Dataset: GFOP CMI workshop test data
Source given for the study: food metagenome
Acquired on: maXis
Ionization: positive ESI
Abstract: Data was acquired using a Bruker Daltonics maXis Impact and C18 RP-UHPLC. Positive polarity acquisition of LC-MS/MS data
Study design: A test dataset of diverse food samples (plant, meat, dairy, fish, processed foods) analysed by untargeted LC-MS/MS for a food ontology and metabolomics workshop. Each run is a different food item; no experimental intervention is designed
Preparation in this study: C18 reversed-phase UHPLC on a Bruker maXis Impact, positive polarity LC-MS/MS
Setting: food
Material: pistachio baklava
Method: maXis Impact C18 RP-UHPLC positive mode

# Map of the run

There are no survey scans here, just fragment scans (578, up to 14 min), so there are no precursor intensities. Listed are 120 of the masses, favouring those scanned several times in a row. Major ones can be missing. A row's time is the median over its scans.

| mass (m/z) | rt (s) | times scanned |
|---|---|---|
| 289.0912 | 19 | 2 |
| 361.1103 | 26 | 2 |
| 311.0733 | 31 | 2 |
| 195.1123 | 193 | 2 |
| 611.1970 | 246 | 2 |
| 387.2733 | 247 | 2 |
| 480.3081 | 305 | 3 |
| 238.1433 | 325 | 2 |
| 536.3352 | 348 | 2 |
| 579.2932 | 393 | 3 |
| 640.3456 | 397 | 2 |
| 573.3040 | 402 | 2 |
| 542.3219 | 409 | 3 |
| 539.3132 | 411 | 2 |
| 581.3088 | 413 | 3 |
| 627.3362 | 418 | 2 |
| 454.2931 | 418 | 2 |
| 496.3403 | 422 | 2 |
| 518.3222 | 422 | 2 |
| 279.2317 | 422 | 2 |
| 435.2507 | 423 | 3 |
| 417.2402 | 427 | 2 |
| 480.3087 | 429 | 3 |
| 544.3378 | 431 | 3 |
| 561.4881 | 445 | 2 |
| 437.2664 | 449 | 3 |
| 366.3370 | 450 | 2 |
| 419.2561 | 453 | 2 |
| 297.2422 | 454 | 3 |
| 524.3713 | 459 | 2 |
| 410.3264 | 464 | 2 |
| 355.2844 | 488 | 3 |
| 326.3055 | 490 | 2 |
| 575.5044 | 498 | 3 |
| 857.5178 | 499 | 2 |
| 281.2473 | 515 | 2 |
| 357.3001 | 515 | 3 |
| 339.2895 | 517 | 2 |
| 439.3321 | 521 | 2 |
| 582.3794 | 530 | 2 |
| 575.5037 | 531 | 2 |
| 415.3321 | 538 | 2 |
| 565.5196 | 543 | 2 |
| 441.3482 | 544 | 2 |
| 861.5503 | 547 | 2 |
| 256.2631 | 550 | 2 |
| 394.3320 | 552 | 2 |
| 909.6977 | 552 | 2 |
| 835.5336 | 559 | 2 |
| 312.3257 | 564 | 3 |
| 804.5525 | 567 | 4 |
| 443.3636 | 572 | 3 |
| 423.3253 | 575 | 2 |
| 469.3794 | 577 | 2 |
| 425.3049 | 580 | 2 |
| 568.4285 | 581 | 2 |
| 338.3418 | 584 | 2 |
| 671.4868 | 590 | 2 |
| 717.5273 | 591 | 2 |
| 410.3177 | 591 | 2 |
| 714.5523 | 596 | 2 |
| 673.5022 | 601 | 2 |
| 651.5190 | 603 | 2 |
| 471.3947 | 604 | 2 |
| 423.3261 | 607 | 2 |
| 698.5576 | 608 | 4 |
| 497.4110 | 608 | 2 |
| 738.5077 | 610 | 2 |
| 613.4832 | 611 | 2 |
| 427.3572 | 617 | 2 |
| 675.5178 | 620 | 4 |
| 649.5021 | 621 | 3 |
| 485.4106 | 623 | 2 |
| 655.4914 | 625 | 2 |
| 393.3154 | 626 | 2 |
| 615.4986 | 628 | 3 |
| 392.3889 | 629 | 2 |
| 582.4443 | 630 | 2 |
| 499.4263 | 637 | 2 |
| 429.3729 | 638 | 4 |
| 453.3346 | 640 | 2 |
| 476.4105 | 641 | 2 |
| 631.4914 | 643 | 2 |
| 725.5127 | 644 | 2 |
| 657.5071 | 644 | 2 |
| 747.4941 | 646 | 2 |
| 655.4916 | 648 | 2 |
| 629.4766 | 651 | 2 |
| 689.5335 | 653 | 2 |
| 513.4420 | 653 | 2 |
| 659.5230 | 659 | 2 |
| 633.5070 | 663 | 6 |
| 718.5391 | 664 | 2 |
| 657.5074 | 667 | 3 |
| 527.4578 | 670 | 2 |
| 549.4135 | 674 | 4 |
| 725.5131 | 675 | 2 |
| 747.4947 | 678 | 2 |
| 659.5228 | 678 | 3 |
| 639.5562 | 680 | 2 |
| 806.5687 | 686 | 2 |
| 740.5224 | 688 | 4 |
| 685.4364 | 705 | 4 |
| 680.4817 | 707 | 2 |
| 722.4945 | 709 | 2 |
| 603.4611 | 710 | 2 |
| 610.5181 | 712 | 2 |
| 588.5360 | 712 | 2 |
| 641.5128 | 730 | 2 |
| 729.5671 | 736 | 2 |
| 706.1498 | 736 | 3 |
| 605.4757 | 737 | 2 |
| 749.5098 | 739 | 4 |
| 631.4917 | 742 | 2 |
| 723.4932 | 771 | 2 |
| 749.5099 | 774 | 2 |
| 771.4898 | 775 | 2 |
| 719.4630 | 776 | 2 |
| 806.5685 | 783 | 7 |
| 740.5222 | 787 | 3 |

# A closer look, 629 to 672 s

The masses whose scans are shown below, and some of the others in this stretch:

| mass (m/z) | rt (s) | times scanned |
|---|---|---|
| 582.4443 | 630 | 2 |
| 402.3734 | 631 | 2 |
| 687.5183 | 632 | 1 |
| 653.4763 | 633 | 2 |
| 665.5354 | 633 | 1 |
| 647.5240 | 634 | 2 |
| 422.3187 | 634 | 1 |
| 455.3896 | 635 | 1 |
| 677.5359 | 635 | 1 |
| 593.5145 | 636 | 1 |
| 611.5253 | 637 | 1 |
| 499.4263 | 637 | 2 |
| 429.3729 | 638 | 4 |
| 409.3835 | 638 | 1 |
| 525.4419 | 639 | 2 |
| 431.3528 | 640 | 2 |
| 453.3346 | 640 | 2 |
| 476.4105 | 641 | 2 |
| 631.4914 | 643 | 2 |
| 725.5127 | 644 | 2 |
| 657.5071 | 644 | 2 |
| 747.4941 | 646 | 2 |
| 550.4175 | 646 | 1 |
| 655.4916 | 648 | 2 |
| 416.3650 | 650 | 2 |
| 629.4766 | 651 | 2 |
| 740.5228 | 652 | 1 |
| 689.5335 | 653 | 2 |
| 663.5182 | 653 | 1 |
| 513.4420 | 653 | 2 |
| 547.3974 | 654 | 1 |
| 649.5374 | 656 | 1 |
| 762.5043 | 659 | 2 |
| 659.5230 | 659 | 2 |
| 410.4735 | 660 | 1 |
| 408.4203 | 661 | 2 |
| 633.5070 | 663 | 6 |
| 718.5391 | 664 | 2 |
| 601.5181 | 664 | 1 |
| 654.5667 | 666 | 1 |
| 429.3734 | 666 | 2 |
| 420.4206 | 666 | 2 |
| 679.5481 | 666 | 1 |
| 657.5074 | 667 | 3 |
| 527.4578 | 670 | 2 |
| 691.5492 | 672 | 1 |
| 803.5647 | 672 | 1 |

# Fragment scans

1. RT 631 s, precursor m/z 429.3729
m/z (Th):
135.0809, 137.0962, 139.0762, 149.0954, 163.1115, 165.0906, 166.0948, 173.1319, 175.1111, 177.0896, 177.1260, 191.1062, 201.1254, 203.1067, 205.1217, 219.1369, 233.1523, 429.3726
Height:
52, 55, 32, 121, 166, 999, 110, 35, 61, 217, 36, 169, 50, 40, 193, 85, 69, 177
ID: The ion is C29H49O2+. Confidence 0.98. Class: Prenol lipids.
Assigned peaks:
429.3726 = precursor
233.1523 = C15H21O2+
219.1369 = C14H19O2+
205.1217 = C13H17O2+
203.1067 = C13H15O2+
191.1062 = C12H15O2+
175.1111 = C12H15O+
165.0906 = C10H13O2+
163.1115 = C11H15O+
149.0954 = C10H13O+
137.0962 = C9H13O+
135.0809 = C9H11O+

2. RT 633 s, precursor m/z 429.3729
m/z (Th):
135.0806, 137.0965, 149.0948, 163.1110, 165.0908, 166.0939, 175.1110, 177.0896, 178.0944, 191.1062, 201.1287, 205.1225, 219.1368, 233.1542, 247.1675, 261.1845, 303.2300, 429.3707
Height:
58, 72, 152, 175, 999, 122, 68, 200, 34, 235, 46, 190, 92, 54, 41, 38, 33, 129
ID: The ion is C29H49O2+. Confidence 0.98. Class: Prenol lipids.
Assigned peaks:
429.3707 = precursor
247.1675 = C16H23O2+
233.1542 = C15H21O2+
219.1368 = C14H19O2+
205.1225 = C13H17O2+
191.1062 = C12H15O2+
175.1110 = C12H15O+
165.0908 = C10H13O2+
163.1110 = C11H15O+
137.0965 = C9H13O+
135.0806 = C9H11O+
Ranked candidates for C29H48O2 [M+H]+:
Cc1c(C)c2c(c(C)c1O)CCC(C)(C=CCC(C)CCCC(C)CCCC(C)C)O2 (0.26)
not listed (0.74)

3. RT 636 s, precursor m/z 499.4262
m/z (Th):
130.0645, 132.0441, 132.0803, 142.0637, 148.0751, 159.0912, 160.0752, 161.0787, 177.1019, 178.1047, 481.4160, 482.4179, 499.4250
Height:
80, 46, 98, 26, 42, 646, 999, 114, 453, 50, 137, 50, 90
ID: C32H54N2O2, seen as [M+H]+. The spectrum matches N-behenoyl-5-hydroxytryptamide, CCCCCCCCCCCCCCCCCCCCCC(=O)NCCc1c[nH]c2ccc(O)cc12 (MSI level 2). The spectrum does not place double bonds or branches. Belongs to Organoheterocyclic compounds / Indoles and derivatives.
Assigned peaks:
499.4250 = precursor
481.4160 = C32H53N2O+ loss of H2O
177.1019 = C10H13N2O+
160.0752 = C10H10NO+
159.0912 = C10H11N2+
148.0751 = C9H10NO+
132.0803 = C9H10N+
132.0441 = C8H6NO+
130.0645 = C9H8N+

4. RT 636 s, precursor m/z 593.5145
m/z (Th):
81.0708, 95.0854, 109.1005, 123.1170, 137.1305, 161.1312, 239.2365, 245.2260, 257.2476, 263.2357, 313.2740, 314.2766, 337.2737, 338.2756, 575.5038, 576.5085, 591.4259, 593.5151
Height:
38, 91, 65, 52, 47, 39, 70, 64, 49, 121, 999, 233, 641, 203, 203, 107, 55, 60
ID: The ion is C37H69O5+. Confidence 1.00. Class: Glycerolipids.
Assigned peaks:
593.5151 = precursor
576.5085 = C37H68O4+•
575.5038 = C37H67O4+ loss of H2O
337.2737 = C21H37O3+
313.2740 = C19H37O3+
263.2357 = C18H31O+
257.2476 = C16H33O2+
245.2260 = C18H29+
239.2365 = C16H31O+
123.1170 = C9H15+
109.1005 = C8H13+
95.0854 = C7H11+

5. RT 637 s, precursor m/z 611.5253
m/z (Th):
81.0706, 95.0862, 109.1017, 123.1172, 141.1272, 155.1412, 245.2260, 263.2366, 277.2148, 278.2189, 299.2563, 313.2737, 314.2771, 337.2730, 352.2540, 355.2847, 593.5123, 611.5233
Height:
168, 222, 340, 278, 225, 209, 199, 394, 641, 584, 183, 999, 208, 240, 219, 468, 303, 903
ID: Ion C37H71O6+, likely [M+H]+ of C37H70O6; structure open. Confidence 0.76.
Assigned peaks:
611.5233 = precursor
593.5123 = C37H69O5+ loss of H2O
355.2847 = C21H39O4+
337.2730 = C21H37O3+
313.2737 = C19H37O3+
299.2563 = C18H35O3+
277.2148 = C18H29O2+
263.2366 = C18H31O+
245.2260 = C18H29+
141.1272 = C9H17O+
123.1172 = C9H15+
109.1017 = C8H13+
95.0862 = C7H11+
81.0706 = C6H9+

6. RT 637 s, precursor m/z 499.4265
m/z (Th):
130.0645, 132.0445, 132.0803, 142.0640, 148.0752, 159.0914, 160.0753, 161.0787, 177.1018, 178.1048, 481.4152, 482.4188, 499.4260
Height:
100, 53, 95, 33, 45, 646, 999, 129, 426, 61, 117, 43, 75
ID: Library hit: N-behenoyl-5-hydroxytryptamide; C32H54N2O2; [M+H]+; C(CCCCCCCCCCCCCCCCCCCC)C(=O)NCCc1c[nH]c2ccc(O)cc12. Chain, branch and double-bond positions are not determined. Belongs to Organoheterocyclic compounds > Indoles and derivatives.
Assigned peaks:
499.4260 = precursor
481.4152 = C32H53N2O+ loss of H2O
177.1018 = C10H13N2O+
160.0753 = C10H10NO+
159.0914 = C10H11N2+
148.0752 = C9H10NO+
142.0640 = C10H8N+
132.0803 = C9H10N+
132.0445 = C8H6NO+
130.0645 = C9H8N+

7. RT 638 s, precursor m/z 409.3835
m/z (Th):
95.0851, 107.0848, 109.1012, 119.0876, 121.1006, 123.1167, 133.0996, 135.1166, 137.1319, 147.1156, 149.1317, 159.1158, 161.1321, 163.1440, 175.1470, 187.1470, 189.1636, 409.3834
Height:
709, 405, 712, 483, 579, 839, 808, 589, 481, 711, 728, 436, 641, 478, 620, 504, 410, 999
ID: The ion is C30H49+. Confidence 0.98.
Assigned peaks:
409.3834 = precursor
189.1636 = C14H21+
187.1470 = C14H19+
175.1470 = C13H19+
161.1321 = C12H17+
159.1158 = C12H15+
149.1317 = C11H17+
147.1156 = C11H15+
137.1319 = C10H17+
135.1166 = C10H15+
123.1167 = C9H15+
121.1006 = C9H13+
109.1012 = C8H13+
107.0848 = C8H11+
95.0851 = C7H11+

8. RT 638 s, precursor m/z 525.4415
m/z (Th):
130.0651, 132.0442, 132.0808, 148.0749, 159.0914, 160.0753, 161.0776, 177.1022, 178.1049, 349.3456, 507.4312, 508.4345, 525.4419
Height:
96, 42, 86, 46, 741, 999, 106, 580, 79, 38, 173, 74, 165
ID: Lipid FA 24:1 amide of serotonin (C34H56N2O2, [M+H]+), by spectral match. Double-bond position and branching are not determined. (N-acyl amide).
Assigned peaks:
525.4419 = precursor
507.4312 = C34H55N2O+ loss of H2O
349.3456 = C24H45O+
177.1022 = C10H13N2O+
160.0753 = C10H10NO+
159.0914 = C10H11N2+
148.0749 = C9H10NO+
132.0808 = C9H10N+
132.0442 = C8H6NO+
130.0651 = C9H8N+

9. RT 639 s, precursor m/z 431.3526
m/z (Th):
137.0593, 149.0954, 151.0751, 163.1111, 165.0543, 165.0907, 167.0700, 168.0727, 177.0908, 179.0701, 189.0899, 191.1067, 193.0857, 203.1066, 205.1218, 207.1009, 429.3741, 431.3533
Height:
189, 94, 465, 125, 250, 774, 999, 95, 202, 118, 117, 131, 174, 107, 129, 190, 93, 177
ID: Tentative composition C28H47O3+. Confidence 0.72.
Assigned peaks:
431.3533 = precursor
207.1009 = C12H15O3+
205.1218 = C13H17O2+
203.1066 = C13H15O2+
193.0857 = C11H13O3+
191.1067 = C12H15O2+
189.0899 = C12H13O2+
179.0701 = C10H11O3+
177.0908 = C11H13O2+
167.0700 = C9H11O3+
165.0907 = C10H13O2+
165.0543 = C9H9O3+
163.1111 = C11H15O+
151.0751 = C9H11O2+
149.0954 = C10H13O+
137.0593 = C8H9O2+

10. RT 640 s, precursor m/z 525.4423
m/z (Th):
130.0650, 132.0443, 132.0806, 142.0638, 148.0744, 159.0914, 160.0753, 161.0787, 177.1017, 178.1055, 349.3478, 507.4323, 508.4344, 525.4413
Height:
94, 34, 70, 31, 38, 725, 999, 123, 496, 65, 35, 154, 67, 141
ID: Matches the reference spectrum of FA 24:1 amide of serotonin: C34H56N2O2, ion [M+H]+. Double-bond position and branching are not determined. (N-acyl amide).
Assigned peaks:
525.4413 = precursor
507.4323 = C34H55N2O+ loss of H2O
177.1017 = C10H13N2O+
160.0753 = C10H10NO+
159.0914 = C10H11N2+
132.0806 = C9H10N+
132.0443 = C8H6NO+
130.0650 = C9H8N+

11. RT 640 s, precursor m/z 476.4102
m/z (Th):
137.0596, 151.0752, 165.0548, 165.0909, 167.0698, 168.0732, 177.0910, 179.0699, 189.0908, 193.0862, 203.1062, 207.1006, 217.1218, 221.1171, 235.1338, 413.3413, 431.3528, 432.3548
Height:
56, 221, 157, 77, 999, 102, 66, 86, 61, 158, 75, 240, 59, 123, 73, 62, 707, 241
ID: Tentative composition C30H54NO3+. This spectrum alone may not be enough to confirm it. Confidence 0.68.
Assigned peaks:
431.3528 = C28H47O3+ loss of C2H7N
413.3413 = C28H45O2+
221.1171 = C13H17O3+
217.1218 = C14H17O2+
207.1006 = C12H15O3+
203.1062 = C13H15O2+
193.0862 = C11H13O3+
189.0908 = C12H13O2+
179.0699 = C10H11O3+
177.0910 = C11H13O2+
167.0698 = C9H11O3+
165.0909 = C10H13O2+
165.0548 = C9H9O3+
151.0752 = C9H11O2+
137.0596 = C8H9O2+

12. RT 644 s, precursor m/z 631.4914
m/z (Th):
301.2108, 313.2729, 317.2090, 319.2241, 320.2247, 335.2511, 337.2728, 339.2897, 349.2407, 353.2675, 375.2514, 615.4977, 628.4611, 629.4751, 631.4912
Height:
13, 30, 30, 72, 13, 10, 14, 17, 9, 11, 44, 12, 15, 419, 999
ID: The ion is C37H68NaO6+.

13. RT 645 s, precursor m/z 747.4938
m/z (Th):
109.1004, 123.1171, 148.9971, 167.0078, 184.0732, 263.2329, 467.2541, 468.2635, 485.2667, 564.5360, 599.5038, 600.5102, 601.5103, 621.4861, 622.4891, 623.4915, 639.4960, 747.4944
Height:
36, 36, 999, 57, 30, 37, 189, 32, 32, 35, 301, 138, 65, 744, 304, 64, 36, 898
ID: [M+Na]+ of C41H73O8P; a weak lead is CCCCCC=CCC=CCCCCCCCC(=O)OCC(COP(=O)(O)OCC)OC(=O)CCCCCCCC=CCC=CCCCCC or something close to it. Confidence 0.52. Class: Glycerophospholipids.
Assigned peaks:
747.4944 = precursor
599.5038 = C39H67O4+
167.0078 = C2H9NaO5P+
148.9971 = C2H7NaO4P+

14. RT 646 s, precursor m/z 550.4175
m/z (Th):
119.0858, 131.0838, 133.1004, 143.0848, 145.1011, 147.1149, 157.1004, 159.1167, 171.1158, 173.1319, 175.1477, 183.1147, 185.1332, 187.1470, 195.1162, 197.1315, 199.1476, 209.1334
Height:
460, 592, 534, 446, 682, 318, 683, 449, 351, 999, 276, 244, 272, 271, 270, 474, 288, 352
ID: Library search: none. No confident formula. Low-mass fragments fit 173.1319 C13H17+, 171.1158 C13H15+, 159.1167 C12H15+, 157.1004 C12H13+, 145.1011 C11H13+, 143.0848 C11H11+, 133.1004 C10H13+, 119.0858 C9H11+.

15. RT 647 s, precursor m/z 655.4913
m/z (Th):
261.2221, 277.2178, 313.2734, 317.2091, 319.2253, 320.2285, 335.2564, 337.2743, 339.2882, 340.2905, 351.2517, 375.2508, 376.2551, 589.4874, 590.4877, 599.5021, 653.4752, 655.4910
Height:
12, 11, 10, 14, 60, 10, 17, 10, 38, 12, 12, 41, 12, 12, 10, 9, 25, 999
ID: Tentative composition C39H68NaO6+.
Assigned peaks:
655.4910 = precursor
339.2882 = C21H39O3+
337.2743 = C21H37O3+
313.2734 = C19H37O3+
261.2221 = C18H29O+

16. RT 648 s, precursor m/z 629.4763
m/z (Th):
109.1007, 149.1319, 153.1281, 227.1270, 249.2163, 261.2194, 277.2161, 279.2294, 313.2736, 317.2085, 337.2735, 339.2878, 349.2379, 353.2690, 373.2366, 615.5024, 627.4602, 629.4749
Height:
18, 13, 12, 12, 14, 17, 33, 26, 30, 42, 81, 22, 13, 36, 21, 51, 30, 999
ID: Tentative composition C37H66NaO6+.
Assigned peaks:
629.4749 = precursor
353.2690 = C21H37O4+
349.2379 = C21H33O4+
337.2735 = C21H37O3+
317.2085 = C18H30NaO3+
313.2736 = C19H37O3+
279.2294 = C16H32NaO2+
277.2161 = C18H29O2+
261.2194 = C16H30NaO+
227.1270 = C12H19O4+
149.1319 = C11H17+
109.1007 = C8H13+

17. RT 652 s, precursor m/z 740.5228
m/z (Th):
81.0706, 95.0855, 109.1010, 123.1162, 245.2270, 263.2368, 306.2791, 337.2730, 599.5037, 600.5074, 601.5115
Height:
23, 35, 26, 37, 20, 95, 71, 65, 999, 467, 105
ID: Level 3: PE 36:4 | C41H74NO8P | [M+H]+.
Assigned peaks:
599.5037 = C39H67O4+
337.2730 = C21H37O3+
306.2791 = C20H36NO+
263.2368 = C18H31O+

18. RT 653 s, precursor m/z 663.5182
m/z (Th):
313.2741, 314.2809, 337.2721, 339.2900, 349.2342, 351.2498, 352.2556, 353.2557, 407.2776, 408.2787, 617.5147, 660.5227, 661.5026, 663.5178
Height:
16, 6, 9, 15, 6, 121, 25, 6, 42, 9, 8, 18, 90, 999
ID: Ion C38H72NaO7+, likely [M+Na]+ of C38H72O7; structure open. Confidence 0.82. Class: Glycerolipids.
Assigned peaks:
663.5178 = precursor
407.2776 = C22H40NaO5+
351.2498 = C19H36NaO4+
349.2342 = C19H34NaO4+
339.2900 = C21H39O3+
313.2741 = C19H37O3+
Ranked candidates for C38H72O7 [M+Na]+:
CCCCCCCCCCCCCCCC(=O)OCC(CO)OC(=O)CCCCCCCC(=O)OCCCCCCCCCC (in silico) (0.07)
CCCCCCCCCCCCCCCC(=O)OCC(CO)OC(=O)CCCCCCCCCCCCCCCC(=O)OCC (in silico) (0.04)
not listed (0.89)

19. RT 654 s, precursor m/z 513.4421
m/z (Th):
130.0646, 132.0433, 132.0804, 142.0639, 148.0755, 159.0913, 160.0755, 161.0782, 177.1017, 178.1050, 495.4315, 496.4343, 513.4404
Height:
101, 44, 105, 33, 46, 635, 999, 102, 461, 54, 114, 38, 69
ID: Likely N-[2-(5-hydroxy-1H-indol-3-yl)ethyl]tricosanamide, CCCCCCCCCCCCCCCCCCCCCCC(=O)NCCc1c[nH]c2ccc(O)cc12 or a close isomer (C33H56N2O2, [M+H]+). Confidence 0.73. Class: Indoles and derivatives.
Assigned peaks:
513.4404 = precursor
495.4315 = C33H55N2O+ loss of H2O
177.1017 = C10H13N2O+
160.0755 = C10H10NO+
159.0913 = C10H11N2+
148.0755 = C9H10NO+
132.0804 = C9H10N+
132.0433 = C8H6NO+
130.0646 = C9H8N+

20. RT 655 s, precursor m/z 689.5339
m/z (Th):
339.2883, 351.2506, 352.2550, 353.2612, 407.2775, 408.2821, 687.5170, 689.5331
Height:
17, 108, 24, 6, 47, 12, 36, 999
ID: Tentative composition C40H74NaO7+.
Assigned peaks:
689.5331 = precursor
339.2883 = C21H39O3+

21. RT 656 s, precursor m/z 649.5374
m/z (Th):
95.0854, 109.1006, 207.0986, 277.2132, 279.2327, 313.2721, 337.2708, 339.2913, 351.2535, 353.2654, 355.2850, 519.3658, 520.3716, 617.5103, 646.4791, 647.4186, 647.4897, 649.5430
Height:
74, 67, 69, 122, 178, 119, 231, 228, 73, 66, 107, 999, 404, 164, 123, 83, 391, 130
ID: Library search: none. No confident formula. Losses from the precursor: CH4O to 617.5103. Low-mass fragments fit 109.1006 C8H13+, 95.0854 C7H11+.

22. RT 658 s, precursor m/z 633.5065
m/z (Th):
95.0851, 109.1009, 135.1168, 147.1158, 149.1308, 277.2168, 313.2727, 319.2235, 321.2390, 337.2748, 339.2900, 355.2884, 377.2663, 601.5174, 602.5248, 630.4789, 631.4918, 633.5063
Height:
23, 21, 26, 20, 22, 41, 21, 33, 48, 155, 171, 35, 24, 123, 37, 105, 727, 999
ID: Tentative composition C37H70NaO6+. A better scan would help confirm this.

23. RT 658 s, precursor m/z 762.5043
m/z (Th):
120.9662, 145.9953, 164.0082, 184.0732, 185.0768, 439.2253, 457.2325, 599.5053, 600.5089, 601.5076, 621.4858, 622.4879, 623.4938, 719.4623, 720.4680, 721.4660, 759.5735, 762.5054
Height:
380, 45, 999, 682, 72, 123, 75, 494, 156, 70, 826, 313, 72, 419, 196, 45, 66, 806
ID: The ion is C41H74NNaO8P+. Confidence 0.95. Class: Glycerophospholipids.
Assigned peaks:
762.5054 = precursor
719.4623 = C39H69NaO8P+ loss of C2H5N
599.5053 = C39H67O4+
439.2253 = C23H36O6P+
164.0082 = C2H8NNaO4P+

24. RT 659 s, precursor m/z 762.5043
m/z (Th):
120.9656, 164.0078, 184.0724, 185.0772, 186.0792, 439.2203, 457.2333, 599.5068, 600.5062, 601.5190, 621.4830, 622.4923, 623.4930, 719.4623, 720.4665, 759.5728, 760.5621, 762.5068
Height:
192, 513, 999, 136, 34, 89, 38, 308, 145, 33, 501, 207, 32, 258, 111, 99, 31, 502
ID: The ion is C41H74NNaO8P+. Confidence 0.95. Class: Glycerophospholipids.
Assigned peaks:
762.5068 = precursor
719.4623 = C39H69NaO8P+ loss of C2H5N
621.4830 = C39H66NaO4+
439.2203 = C21H37NaO6P+
164.0078 = C2H8NNaO4P+

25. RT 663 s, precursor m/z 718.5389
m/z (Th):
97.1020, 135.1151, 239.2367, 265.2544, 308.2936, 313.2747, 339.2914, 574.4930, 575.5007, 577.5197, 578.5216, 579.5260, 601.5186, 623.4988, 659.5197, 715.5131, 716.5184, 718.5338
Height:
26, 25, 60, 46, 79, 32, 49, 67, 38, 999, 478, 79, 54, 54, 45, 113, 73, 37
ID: phosphatidylethanolamine; PE 34:1; C39H76NO8P; [M+H]+. Only the total of carbons and double bonds is known.
Assigned peaks:
718.5338 = precursor
623.4988 = C34H72O7P+ loss of C5H5NO
577.5197 = C37H69O4+
574.4930 = C33H69NO4P+
308.2936 = C20H38NO+
239.2367 = C16H31O+

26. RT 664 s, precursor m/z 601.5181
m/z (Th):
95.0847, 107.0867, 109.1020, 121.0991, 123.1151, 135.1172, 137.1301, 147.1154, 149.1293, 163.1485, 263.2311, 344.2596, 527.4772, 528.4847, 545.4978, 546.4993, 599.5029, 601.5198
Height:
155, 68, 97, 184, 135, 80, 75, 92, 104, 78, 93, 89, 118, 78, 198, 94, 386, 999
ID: Tentative composition C39H69O4+.

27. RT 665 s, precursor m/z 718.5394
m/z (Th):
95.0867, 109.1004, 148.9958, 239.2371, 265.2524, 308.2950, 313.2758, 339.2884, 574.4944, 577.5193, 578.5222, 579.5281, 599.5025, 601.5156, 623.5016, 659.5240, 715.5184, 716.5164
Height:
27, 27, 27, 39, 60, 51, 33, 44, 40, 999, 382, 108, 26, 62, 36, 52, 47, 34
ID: phosphatidylethanolamine; PE 34:1; C39H76NO8P; [M+H]+.
Assigned peaks:
577.5193 = C37H69O4+
574.4944 = C33H69NO4P+
339.2884 = C21H39O3+
308.2950 = C20H38NO+
265.2524 = C18H33O+

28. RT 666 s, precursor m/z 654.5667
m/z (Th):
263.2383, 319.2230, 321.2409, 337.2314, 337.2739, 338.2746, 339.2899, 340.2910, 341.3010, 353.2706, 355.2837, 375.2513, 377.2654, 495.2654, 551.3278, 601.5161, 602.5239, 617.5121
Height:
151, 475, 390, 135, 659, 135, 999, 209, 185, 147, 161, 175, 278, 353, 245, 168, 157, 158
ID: Ion C39H76NO6+, likely [M+NH4]+ of C39H72O6; structure open. Confidence 0.80.
Assigned peaks:
602.5239 = C39H70O4+•
601.5161 = C39H69O4+ loss of 2 H2O + NH3
355.2837 = C21H39O4+
353.2706 = C24H35NO+•
339.2899 = C21H39O3+
337.2739 = C21H37O3+
321.2409 = C20H33O3+

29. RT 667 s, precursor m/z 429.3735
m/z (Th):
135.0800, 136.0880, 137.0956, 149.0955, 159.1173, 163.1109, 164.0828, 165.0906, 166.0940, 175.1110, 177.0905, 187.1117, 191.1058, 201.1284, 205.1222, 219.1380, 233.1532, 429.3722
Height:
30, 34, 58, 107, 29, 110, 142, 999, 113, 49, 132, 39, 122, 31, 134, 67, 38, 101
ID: The ion is C29H49O2+. Confidence 0.96. Class: Prenol lipids.
Assigned peaks:
429.3722 = precursor
219.1380 = C14H19O2+
205.1222 = C13H17O2+
191.1058 = C12H15O2+
177.0905 = C11H13O2+
175.1110 = C12H15O+
165.0906 = C10H13O2+
164.0828 = C10H12O2+•
163.1109 = C11H15O+
149.0955 = C10H13O+
137.0956 = C9H13O+

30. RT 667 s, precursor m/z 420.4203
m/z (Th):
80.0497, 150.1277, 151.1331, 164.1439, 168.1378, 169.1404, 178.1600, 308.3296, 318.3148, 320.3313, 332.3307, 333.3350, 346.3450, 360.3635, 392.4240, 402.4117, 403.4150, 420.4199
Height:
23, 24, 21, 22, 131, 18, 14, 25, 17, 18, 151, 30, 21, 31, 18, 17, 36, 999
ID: Best formula C28H53NO as [M+H]+; not identified further.
Assigned peaks:
420.4199 = precursor
392.4240 = C27H54N+ loss of CO
360.3635 = C25H46N+ loss of C3H8O
346.3450 = C24H44N+ loss of C4H10O
332.3307 = C23H42N+ loss of C5H12O
320.3313 = C22H42N+
318.3148 = C22H40N+
308.3296 = C21H42N+
168.1378 = C10H18NO+
164.1439 = C11H18N+
150.1277 = C10H16N+
80.0497 = C5H6N+

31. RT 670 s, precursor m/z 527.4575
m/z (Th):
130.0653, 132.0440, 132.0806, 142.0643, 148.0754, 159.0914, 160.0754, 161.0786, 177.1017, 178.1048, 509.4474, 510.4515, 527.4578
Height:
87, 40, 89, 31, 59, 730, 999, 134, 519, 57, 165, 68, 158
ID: Likely N-lignoceroyl-5-hydroxytryptamide, CCCCCCCCCCCCCCCCCCCCCCCC(=O)NCCc1c[nH]c2ccc(O)cc12 or a close isomer (C34H58N2O2, [M+H]+). Confidence 0.79. Class: Indoles and derivatives.
Assigned peaks:
527.4578 = precursor
509.4474 = C34H57N2O+ loss of H2O
177.1017 = C10H13N2O+
160.0754 = C10H10NO+
159.0914 = C10H11N2+
148.0754 = C9H10NO+
132.0806 = C9H10N+
130.0653 = C9H8N+

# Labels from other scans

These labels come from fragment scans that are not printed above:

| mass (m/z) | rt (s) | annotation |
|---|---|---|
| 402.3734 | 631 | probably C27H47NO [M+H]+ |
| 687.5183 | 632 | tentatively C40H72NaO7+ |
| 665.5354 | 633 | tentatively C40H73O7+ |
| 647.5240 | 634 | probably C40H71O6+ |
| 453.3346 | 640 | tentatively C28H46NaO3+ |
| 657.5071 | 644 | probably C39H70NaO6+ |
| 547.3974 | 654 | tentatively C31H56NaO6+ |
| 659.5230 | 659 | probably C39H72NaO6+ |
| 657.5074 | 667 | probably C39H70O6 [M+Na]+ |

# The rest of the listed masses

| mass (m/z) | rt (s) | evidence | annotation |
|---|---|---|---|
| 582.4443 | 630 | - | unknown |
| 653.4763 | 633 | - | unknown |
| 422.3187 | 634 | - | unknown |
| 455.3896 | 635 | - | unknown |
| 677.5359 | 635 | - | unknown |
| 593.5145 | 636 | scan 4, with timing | probably [M+H-H2O]+ of the molecule that gives 611.5253 (C37H70O6) |
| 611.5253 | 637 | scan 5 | probably C37H70O6 [M+H]+ |
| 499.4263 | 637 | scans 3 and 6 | putatively N-behenoyl-5-hydroxytryptamide or an isomer, C32H54N2O2 [M+H]+ |
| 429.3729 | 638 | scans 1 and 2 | C29H49O2+ |
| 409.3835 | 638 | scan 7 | C30H49+ |
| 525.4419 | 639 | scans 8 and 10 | putatively FA 24:1 amide of serotonin, C34H56N2O2 [M+H]+ |
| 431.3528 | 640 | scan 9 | tentatively C28H47O3+ |
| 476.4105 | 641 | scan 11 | tentatively C30H54NO3+ |
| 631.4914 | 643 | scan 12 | probably C37H68NaO6+ |
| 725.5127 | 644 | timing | probably [M+H]+ of the molecule that gives 747.4941 (C41H73O8P) |
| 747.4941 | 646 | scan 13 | tentatively CCCCCC=CCC=CCCCCCCCC(=O)OCC(COP(=O)(O)OCC)OC(=O)CCCCCCCC=CCC=CCCCCC or an isomer, C41H73O8P [M+Na]+ |
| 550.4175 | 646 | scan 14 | unknown |
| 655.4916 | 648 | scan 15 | tentatively C39H68NaO6+ |
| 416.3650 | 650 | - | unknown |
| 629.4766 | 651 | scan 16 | tentatively C37H66NaO6+ |
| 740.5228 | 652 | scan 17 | PE 36:4, C41H74NO8P [M+H]+ |
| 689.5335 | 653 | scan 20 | tentatively C40H74NaO7+ |
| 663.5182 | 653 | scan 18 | probably C38H72O7 [M+Na]+ |
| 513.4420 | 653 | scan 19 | likely N-[2-(5-hydroxy-1H-indol-3-yl)ethyl]tricosanamide or an isomer, C33H56N2O2 [M+H]+ |
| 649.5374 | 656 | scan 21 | unknown |
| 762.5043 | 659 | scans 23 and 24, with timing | C41H74NNaO8P+, though it may just be [M+2Na-H]+ of the molecule that gives 718.5391 (PE 34:1) |
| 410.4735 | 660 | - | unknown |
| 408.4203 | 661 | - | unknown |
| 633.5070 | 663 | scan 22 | tentatively C37H70NaO6+ |
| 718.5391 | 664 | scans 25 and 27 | PE 34:1, C39H76NO8P [M+H]+ |
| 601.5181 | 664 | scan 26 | tentatively C39H69O4+ |
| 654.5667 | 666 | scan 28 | probably C39H72O6 [M+NH4]+ |
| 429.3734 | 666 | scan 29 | C29H49O2+ |
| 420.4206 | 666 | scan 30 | probably C28H53NO [M+H]+ |
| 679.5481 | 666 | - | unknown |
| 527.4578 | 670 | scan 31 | likely N-lignoceroyl-5-hydroxytryptamide or an isomer, C34H58N2O2 [M+H]+ |
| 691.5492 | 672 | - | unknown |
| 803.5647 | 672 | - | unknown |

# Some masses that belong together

- At 637 s, 2 masses probably come from one molecule, C37H70O6: 611.5253 [M+H]+ and 593.5145 [M+H-H2O]+.
- At 646 s, 2 masses probably come from one molecule, tentatively CCCCCC=CCC=CCCCCCCCC(=O)OCC(COP(=O)(O)OCC)OC(=O)CCCCCCCC=CCC=CCCCCC or an isomer (C41H73O8P): 747.4941 [M+Na]+ and 725.5127 [M+H]+.